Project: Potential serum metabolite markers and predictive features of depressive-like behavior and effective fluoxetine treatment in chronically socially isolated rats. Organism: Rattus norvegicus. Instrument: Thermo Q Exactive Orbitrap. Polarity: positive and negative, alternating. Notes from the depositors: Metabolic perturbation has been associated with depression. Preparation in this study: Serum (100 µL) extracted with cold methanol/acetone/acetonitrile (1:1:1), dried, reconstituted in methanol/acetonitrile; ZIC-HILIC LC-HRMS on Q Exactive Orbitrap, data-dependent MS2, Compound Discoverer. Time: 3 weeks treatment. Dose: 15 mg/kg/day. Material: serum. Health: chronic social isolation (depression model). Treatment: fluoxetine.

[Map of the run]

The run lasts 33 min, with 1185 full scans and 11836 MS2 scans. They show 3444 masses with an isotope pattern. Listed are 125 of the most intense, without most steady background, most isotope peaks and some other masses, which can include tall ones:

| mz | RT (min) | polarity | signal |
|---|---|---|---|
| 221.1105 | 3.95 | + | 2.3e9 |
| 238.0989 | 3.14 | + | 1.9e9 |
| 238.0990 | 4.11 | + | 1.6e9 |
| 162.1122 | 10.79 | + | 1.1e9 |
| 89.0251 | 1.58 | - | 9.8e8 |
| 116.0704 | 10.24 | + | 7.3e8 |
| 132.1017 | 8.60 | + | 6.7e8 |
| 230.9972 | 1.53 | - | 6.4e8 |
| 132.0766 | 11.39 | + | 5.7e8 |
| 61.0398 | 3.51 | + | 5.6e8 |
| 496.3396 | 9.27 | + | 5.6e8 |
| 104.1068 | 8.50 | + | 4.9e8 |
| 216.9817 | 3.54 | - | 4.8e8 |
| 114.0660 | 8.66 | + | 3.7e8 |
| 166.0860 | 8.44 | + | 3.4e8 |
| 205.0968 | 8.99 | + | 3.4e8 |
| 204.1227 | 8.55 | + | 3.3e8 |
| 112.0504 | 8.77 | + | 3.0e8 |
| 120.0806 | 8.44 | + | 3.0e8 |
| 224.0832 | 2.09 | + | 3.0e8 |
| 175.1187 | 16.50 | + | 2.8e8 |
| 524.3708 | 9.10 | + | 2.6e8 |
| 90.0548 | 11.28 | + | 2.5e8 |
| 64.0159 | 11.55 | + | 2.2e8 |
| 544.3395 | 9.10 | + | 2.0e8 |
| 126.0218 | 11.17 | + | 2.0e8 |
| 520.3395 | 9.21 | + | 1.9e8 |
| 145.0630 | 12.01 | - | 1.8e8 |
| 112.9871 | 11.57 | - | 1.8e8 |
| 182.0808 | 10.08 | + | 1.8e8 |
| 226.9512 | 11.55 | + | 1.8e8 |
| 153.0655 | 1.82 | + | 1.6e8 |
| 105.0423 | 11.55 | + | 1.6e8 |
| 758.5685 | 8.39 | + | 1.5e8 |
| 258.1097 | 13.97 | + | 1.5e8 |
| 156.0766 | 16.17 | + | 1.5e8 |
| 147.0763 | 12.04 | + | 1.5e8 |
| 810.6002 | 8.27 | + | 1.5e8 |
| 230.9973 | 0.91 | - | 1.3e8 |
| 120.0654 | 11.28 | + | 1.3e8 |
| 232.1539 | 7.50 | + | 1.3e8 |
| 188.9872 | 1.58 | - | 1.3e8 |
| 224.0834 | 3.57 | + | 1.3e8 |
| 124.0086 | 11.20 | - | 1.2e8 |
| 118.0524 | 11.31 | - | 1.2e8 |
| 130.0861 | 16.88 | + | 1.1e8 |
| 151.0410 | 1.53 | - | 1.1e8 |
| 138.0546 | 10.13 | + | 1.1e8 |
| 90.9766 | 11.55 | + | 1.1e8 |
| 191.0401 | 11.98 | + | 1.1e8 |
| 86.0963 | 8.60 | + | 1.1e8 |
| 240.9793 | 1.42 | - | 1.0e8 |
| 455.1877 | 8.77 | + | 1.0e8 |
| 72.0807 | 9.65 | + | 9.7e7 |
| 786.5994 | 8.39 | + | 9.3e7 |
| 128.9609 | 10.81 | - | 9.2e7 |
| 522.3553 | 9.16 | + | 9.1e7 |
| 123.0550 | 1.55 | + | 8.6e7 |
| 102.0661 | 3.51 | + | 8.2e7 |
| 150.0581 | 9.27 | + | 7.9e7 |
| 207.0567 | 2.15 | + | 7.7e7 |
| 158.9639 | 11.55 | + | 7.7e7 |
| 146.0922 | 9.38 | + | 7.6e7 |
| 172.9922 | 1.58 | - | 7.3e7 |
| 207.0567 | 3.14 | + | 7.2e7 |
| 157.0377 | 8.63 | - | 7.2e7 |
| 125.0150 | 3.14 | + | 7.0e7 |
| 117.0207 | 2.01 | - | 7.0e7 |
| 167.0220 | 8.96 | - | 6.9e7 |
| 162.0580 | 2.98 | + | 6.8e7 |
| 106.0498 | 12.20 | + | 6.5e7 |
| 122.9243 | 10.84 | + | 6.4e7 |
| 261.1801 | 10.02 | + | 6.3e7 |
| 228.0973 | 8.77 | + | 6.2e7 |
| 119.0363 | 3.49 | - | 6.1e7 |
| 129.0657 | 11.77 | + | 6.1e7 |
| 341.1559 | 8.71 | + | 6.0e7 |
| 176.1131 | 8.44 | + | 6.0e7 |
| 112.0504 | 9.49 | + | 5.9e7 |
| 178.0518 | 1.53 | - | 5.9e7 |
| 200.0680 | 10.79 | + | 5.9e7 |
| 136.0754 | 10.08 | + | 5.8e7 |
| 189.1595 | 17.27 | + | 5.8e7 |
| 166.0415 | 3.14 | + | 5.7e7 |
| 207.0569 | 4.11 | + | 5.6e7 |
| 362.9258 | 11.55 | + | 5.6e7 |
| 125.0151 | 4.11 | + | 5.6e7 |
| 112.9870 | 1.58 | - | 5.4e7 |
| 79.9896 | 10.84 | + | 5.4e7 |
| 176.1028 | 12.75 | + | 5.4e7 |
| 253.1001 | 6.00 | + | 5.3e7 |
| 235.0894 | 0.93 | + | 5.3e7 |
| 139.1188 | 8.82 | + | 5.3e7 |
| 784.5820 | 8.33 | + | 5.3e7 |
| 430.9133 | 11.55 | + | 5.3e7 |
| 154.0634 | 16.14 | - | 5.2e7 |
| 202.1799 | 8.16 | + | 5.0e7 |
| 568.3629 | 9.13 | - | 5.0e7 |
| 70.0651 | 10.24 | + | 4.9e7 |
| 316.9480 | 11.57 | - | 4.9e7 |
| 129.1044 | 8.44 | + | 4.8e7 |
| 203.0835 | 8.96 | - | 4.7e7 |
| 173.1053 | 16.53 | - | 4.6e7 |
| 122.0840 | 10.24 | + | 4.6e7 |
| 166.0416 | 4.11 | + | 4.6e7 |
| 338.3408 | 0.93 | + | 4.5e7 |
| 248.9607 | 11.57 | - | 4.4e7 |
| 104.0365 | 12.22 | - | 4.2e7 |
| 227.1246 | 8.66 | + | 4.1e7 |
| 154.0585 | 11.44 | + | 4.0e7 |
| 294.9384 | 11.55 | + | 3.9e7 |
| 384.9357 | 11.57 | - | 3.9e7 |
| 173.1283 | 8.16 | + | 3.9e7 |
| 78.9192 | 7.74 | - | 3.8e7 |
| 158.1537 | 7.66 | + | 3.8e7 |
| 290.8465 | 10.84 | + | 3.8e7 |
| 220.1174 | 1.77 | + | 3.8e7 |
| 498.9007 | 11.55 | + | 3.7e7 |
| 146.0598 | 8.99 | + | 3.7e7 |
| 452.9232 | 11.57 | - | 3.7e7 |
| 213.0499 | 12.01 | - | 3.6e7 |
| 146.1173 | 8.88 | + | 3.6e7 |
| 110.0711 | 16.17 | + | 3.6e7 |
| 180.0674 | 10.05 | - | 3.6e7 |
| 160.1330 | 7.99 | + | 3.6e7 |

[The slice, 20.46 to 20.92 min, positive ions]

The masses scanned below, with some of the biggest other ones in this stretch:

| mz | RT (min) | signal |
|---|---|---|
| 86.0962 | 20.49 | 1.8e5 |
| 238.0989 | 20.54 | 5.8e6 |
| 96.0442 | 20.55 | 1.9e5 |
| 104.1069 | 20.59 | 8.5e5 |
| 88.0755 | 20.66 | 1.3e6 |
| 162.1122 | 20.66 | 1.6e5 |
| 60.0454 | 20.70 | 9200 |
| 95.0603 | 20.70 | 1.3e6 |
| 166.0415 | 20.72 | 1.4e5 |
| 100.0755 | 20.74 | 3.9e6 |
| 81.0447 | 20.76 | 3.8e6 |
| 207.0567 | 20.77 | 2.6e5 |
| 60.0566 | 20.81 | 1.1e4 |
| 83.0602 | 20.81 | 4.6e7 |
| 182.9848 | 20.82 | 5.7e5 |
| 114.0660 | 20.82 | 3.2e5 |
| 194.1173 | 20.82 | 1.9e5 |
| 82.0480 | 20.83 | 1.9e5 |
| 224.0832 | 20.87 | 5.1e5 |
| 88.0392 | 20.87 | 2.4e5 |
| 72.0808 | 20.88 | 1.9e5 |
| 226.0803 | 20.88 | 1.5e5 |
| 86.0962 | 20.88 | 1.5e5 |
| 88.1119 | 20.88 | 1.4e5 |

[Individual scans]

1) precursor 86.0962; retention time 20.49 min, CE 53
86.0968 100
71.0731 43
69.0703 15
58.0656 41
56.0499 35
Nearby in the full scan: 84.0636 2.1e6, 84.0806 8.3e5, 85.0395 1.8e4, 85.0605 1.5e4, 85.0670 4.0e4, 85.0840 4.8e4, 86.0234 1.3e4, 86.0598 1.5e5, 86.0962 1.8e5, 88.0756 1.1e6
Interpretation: The ion is C5H12N+. Estimated probability 1.00.
Peak assignments: 56.0499 C3H6N+ (loss of C2H6); 58.0656 C3H8N+ (loss of C2H4); 69.0703 C5H9+ (loss of NH3); 86.0968 C5H12N+ (precursor)

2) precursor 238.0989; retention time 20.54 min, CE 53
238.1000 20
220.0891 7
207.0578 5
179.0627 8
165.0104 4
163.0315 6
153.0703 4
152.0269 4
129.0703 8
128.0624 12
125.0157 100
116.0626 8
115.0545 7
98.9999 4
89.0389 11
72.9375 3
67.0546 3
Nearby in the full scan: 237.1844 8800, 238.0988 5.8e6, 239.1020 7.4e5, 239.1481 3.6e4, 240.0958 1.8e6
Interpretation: C13H16ClNO, seen as [M+H]+. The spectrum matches Ketamine, c1cccc(Cl)c1C1(NC)CCCCC1=O (MSI level 2). Class: Benzenoids / Benzene and substituted derivatives.
Peak assignments: 67.0546 C5H7+; 89.0389 C7H5+; 98.9999 C5H4Cl+; 115.0545 C9H7+; 125.0157 C7H6Cl+ chlorobenzyl; 128.0624 C10H8+•; 129.0703 C10H9+; 152.0269 C8H7ClN+ (loss of C5H10O); 163.0315 C10H8Cl+ (loss of C3H9NO); 165.0104 C9H6ClO+ (loss of C4H11N); 238.1000 C13H17ClNO+ (precursor)

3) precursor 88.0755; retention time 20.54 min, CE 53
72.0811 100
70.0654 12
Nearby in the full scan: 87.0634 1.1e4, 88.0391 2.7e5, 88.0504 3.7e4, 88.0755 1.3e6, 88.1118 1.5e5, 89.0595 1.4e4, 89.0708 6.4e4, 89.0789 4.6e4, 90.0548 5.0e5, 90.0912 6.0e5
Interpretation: C4H10NO+; most likely C4H9NO as [M+H]+. No structure assigned.

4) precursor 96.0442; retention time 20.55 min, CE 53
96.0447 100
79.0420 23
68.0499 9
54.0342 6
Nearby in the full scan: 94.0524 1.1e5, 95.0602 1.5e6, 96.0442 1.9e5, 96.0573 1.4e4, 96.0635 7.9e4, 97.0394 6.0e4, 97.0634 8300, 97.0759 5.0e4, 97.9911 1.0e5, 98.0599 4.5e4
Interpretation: The ion is C5H6NO+. Possibly formed in the source. Estimated probability 1.00.
Peak assignments: 54.0342 C3H4N+ (loss of C2H2O); 68.0499 C4H6N+ (loss of CO); 79.0420 C5H5N+•; 96.0447 C5H6NO+ (precursor)

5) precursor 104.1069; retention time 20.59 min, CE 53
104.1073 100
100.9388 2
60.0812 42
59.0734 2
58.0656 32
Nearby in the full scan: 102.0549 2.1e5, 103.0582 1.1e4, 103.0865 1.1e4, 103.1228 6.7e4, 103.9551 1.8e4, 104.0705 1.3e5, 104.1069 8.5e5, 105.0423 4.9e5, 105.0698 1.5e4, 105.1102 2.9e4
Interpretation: C5H14NO, seen as [M]+; assigned to Choline, C[N+](C)(C)CCO. Estimated probability 0.92. Likely class: Organonitrogen compounds.
Peak assignments: 58.0656 C3H8N+ dimethyliminium; 60.0812 C3H10N+ protonated trimethylamine; 104.1073 C5H14NO+ (precursor)
Possible structures for C5H14NO [M]+ (probability): 92% Choline, C[N+](C)(C)CCO; 8% not listed

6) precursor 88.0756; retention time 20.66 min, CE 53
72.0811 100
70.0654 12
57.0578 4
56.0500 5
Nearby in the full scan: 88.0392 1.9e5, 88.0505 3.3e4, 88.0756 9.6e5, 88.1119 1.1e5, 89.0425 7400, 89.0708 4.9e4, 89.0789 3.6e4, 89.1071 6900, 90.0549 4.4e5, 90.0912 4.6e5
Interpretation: C4H10NO+; most likely C4H9NO as [M+H]+. No structure assigned.

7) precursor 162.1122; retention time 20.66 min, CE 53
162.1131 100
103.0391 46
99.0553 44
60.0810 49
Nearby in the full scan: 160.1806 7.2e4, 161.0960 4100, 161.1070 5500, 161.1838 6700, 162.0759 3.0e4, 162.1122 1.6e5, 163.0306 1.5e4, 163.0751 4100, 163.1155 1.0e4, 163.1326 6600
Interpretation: The ion is C7H16NO3+. Estimated probability 1.00.
Peak assignments: 60.0810 C3H10N+; 103.0391 C4H7O3+ (loss of C3H9N); 162.1131 C7H16NO3+ (precursor)

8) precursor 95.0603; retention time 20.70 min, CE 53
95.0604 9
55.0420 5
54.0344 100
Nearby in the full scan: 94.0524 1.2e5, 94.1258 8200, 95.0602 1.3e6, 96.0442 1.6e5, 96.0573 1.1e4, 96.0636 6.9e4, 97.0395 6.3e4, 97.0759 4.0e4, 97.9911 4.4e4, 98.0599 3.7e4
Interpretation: The ion is C5H7N2+. Estimated probability 1.00.
Peak assignments: 54.0344 C3H4N+ (loss of C2H3N); 95.0604 C5H7N2+ (precursor)

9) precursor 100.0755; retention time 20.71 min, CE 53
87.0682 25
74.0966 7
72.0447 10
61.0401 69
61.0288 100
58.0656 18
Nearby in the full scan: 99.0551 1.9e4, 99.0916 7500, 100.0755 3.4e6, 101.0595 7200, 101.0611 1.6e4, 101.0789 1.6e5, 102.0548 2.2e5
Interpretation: The ion is C5H10NO+. Much of the strong signal is not assigned to this ion.

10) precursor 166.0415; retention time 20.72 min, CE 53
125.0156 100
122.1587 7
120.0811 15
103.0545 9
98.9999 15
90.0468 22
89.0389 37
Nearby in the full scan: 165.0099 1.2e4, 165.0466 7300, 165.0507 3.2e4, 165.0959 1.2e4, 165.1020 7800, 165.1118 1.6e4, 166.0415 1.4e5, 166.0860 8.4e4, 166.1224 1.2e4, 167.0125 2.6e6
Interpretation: The ion is C9H9ClN+. Estimated probability 0.99. Likely class: Benzene and substituted derivatives.
Peak assignments: 89.0389 C7H5+ (loss of C2H4ClN); 90.0468 C7H6+•; 98.9999 C5H4Cl+ (loss of C4H5N); 103.0545 C8H7+ (loss of CH2ClN); 125.0156 C7H6Cl+ (loss of C2H3N)

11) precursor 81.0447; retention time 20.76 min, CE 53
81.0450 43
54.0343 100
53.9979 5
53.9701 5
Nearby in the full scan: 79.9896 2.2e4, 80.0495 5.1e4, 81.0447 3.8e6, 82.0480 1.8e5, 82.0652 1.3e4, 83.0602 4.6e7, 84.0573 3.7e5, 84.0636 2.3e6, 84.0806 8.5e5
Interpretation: The ion is C4H5N2+. Estimated probability 0.99.
Peak assignments: 54.0343 C3H4N+ (loss of HCN); 81.0450 C4H5N2+ (precursor)
Possible structures for C4H4N2 [M+H]+ (probability): 14% Pyrimidine, c1cncnc1; 7% Pyrazine, c1cnccn1; 79% not listed

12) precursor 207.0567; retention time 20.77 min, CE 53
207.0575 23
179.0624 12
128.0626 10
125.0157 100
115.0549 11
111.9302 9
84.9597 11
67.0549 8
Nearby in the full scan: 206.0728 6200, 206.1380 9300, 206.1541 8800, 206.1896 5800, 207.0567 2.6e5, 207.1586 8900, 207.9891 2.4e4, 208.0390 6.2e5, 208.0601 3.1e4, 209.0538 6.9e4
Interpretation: The ion is C12H12ClO+. Estimated probability 0.96.
Peak assignments: 67.0549 C5H7+; 115.0549 C9H7+ (loss of C3H5ClO); 125.0157 C7H6Cl+ (loss of C5H6O); 128.0626 C10H8+•; 179.0624 C11H12Cl+ (loss of CO); 207.0575 C12H12ClO+ (precursor)

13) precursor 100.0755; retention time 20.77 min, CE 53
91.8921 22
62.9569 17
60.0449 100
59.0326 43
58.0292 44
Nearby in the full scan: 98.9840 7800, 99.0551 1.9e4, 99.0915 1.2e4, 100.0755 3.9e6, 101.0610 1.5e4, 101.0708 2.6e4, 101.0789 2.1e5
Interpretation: The ion is C5H10NO+. Estimated probability 0.99.
Peak assignments: 58.0292 C2H4NO+ (loss of C3H6); 60.0449 C2H6NO+ (loss of C3H4)

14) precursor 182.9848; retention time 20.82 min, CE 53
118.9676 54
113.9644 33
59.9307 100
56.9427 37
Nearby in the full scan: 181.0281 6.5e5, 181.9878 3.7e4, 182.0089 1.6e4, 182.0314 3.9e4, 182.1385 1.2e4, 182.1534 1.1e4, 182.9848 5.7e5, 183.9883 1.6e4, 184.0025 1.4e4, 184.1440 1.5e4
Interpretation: Reads as inorganic or metal-containing ion. Estimated probability 0.80.

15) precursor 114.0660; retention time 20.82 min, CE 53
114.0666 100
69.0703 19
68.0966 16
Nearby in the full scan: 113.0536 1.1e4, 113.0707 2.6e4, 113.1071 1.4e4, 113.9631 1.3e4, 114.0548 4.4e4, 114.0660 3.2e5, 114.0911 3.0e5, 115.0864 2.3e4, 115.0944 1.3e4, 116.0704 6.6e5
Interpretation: Ion formula probably C4H8N3O+. This scan alone may not settle the call. The spectrum may be mixed.

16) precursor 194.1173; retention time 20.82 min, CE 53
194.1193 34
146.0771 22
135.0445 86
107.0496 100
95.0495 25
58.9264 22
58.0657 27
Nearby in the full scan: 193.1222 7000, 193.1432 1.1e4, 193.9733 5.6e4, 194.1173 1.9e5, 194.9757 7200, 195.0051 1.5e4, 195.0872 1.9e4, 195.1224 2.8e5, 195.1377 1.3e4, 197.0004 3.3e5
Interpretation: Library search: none. Formula: undetermined. Mass differences fit C3H9N to 135.0445.

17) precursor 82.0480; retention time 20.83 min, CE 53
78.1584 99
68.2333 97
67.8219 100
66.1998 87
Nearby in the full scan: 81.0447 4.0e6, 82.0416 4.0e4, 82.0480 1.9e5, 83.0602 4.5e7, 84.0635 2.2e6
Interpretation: The ion is C4H5N2+. The selected precursor is its M+1 isotope peak.

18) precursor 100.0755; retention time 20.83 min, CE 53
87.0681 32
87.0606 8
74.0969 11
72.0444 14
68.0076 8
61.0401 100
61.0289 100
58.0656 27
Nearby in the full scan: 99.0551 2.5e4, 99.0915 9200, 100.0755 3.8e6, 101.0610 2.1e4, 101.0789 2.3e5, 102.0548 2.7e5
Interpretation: The ion is C5H10NO+. This scan alone may not settle the call. Much of the strong signal is not assigned to this ion.

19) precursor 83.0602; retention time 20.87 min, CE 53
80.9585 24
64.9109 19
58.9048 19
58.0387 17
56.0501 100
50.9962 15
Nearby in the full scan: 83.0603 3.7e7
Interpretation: C4H7N2+; most likely C4H6N2 as [M+H]+. No structure assigned. Estimated probability 0.95.
Peak assignments: 56.0501 C3H6N+ (loss of HCN)
Possible structures for C4H6N2 [M+H]+ (probability): 46% Fomepizole, Cc1cn[nH]c1; 10% 1-Methylimidazole, Cn1ccnc1; 5% 4-methylimidazole, Cc1cnc[nH]1; 39% not listed

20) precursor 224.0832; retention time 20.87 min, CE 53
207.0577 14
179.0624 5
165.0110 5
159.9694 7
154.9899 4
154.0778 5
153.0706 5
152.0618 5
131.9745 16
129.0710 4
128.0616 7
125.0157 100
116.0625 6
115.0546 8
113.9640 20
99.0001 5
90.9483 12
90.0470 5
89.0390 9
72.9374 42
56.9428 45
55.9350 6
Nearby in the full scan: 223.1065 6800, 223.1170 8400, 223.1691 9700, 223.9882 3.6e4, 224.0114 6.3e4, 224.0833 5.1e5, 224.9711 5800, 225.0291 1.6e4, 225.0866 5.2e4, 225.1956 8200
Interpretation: The ion is C12H15ClNO+. Much of the strong signal is not assigned to this ion.

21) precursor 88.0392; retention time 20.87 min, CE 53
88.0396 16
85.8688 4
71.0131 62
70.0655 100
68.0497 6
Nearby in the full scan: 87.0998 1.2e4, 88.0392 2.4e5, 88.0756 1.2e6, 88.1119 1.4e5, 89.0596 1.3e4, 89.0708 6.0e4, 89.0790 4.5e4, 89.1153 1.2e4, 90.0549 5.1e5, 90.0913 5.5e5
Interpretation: The ion is C3H6NO2+. The spectrum may be mixed.

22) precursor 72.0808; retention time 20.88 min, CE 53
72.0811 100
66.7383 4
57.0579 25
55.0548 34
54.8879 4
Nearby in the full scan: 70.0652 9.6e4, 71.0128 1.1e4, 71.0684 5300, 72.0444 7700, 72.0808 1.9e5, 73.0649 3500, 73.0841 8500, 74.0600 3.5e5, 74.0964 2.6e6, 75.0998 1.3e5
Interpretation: C4H10N+; most likely C4H9N as [M+H]+. No structure assigned. This scan alone may not settle the call. Estimated probability 0.82.
Peak assignments: 55.0548 C4H7+ (loss of NH3); 72.0811 C4H10N+ (precursor)
Possible structures for C4H9N [M+H]+ (probability): 33% Pyrrolidine, C1CCNC1; 3% N-methylprop-2-en-1-amine, C=CCNC; 64% not listed

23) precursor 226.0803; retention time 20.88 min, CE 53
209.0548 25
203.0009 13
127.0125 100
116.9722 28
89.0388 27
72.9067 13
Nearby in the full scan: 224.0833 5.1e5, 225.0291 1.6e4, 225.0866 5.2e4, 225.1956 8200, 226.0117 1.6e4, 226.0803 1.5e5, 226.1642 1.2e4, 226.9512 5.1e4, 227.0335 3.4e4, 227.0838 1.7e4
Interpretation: The ion is C12H15ClNO+. The selected precursor is its M+2 isotope peak.

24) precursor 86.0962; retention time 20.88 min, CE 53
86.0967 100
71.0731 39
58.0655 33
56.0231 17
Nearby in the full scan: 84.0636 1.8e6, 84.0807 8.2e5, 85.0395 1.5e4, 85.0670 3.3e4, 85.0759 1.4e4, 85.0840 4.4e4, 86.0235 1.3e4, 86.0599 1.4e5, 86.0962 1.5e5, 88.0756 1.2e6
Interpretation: The ion is C5H12N+. Estimated probability 0.99. Likely class: Organonitrogen compounds.
Peak assignments: 58.0655 C3H8N+ (loss of C2H4); 86.0967 C5H12N+ (precursor)
Possible structures (probability): 10% 2-ethyl-1-methylaziridine, CCC1CN1C as [M+H]+; 7% n,n,n-trimethylethenaminium, C=C[N+](C)(C)C as [M]+; 5% 1-(dimethylamino)propan-2-ol, CC(O)CN(C)C as [M+H-H2O]+; 78% not listed

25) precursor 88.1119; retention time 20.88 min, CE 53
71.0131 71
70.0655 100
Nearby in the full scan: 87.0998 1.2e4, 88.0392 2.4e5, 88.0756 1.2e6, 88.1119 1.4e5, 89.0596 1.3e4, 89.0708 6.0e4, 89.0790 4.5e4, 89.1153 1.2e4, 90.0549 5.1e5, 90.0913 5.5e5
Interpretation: The ion is C5H14N+. The spectrum may be mixed.

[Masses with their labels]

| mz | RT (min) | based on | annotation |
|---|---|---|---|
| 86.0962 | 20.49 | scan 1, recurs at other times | C5H12N+ (perhaps background, or a peak's tail) |
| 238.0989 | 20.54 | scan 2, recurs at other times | putatively Ketamine, C13H16ClNO [M+H]+ (perhaps background, or a peak's tail) |
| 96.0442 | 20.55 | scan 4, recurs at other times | C5H6NO+ (perhaps background, or a peak's tail) |
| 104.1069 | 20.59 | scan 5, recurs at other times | Choline, C5H14NO [M]+ (perhaps background, or a peak's tail) |
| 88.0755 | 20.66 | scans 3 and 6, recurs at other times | probably C4H9NO [M+H]+ (perhaps background, or a peak's tail) |
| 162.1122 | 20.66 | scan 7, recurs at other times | C7H16NO3+ (perhaps background, or a peak's tail) |
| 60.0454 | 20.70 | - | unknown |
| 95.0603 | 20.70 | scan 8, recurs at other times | C5H7N2+ (perhaps background, or a peak's tail) |
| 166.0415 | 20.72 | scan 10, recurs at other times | C9H9ClN+ (perhaps background, or a peak's tail) |
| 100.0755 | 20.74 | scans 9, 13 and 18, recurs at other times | probably C5H10NO+ (the spectrum may be mixed) (perhaps background, or a peak's tail) |
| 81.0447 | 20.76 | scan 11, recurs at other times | C4H5N2+ (perhaps background, or a peak's tail) |
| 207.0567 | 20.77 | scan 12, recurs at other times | C12H12ClO+ (perhaps background, or a peak's tail) |
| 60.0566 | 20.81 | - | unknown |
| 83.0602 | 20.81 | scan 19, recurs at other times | probably C4H6N2 [M+H]+ (perhaps background, or a peak's tail) |
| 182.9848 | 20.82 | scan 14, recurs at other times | probably an inorganic or metal-containing ion (perhaps background, or a peak's tail) |
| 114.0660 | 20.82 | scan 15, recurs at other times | tentatively C4H8N3O+ (the spectrum may be mixed) (perhaps background, or a peak's tail) |
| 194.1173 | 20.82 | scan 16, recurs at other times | unknown (perhaps background, or a peak's tail) |
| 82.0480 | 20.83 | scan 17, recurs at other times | perhaps an isotope peak of C4H5N2+ (perhaps background, or a peak's tail) |
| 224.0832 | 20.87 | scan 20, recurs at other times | probably C12H15ClNO+ (the spectrum may be mixed) (perhaps background, or a peak's tail) |
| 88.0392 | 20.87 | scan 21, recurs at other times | probably C3H6NO2+ (the spectrum may be mixed) (perhaps background, or a peak's tail) |
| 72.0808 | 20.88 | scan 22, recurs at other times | probably C4H9N [M+H]+ (perhaps background, or a peak's tail) |
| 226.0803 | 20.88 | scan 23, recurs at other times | perhaps an isotope peak of C12H15ClNO+ (perhaps background, or a peak's tail) |
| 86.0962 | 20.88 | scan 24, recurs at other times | C5H12N+ (perhaps background, or a peak's tail) |
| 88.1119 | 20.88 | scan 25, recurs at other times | probably C5H14N+ (the spectrum may be mixed) (perhaps background, or a peak's tail) |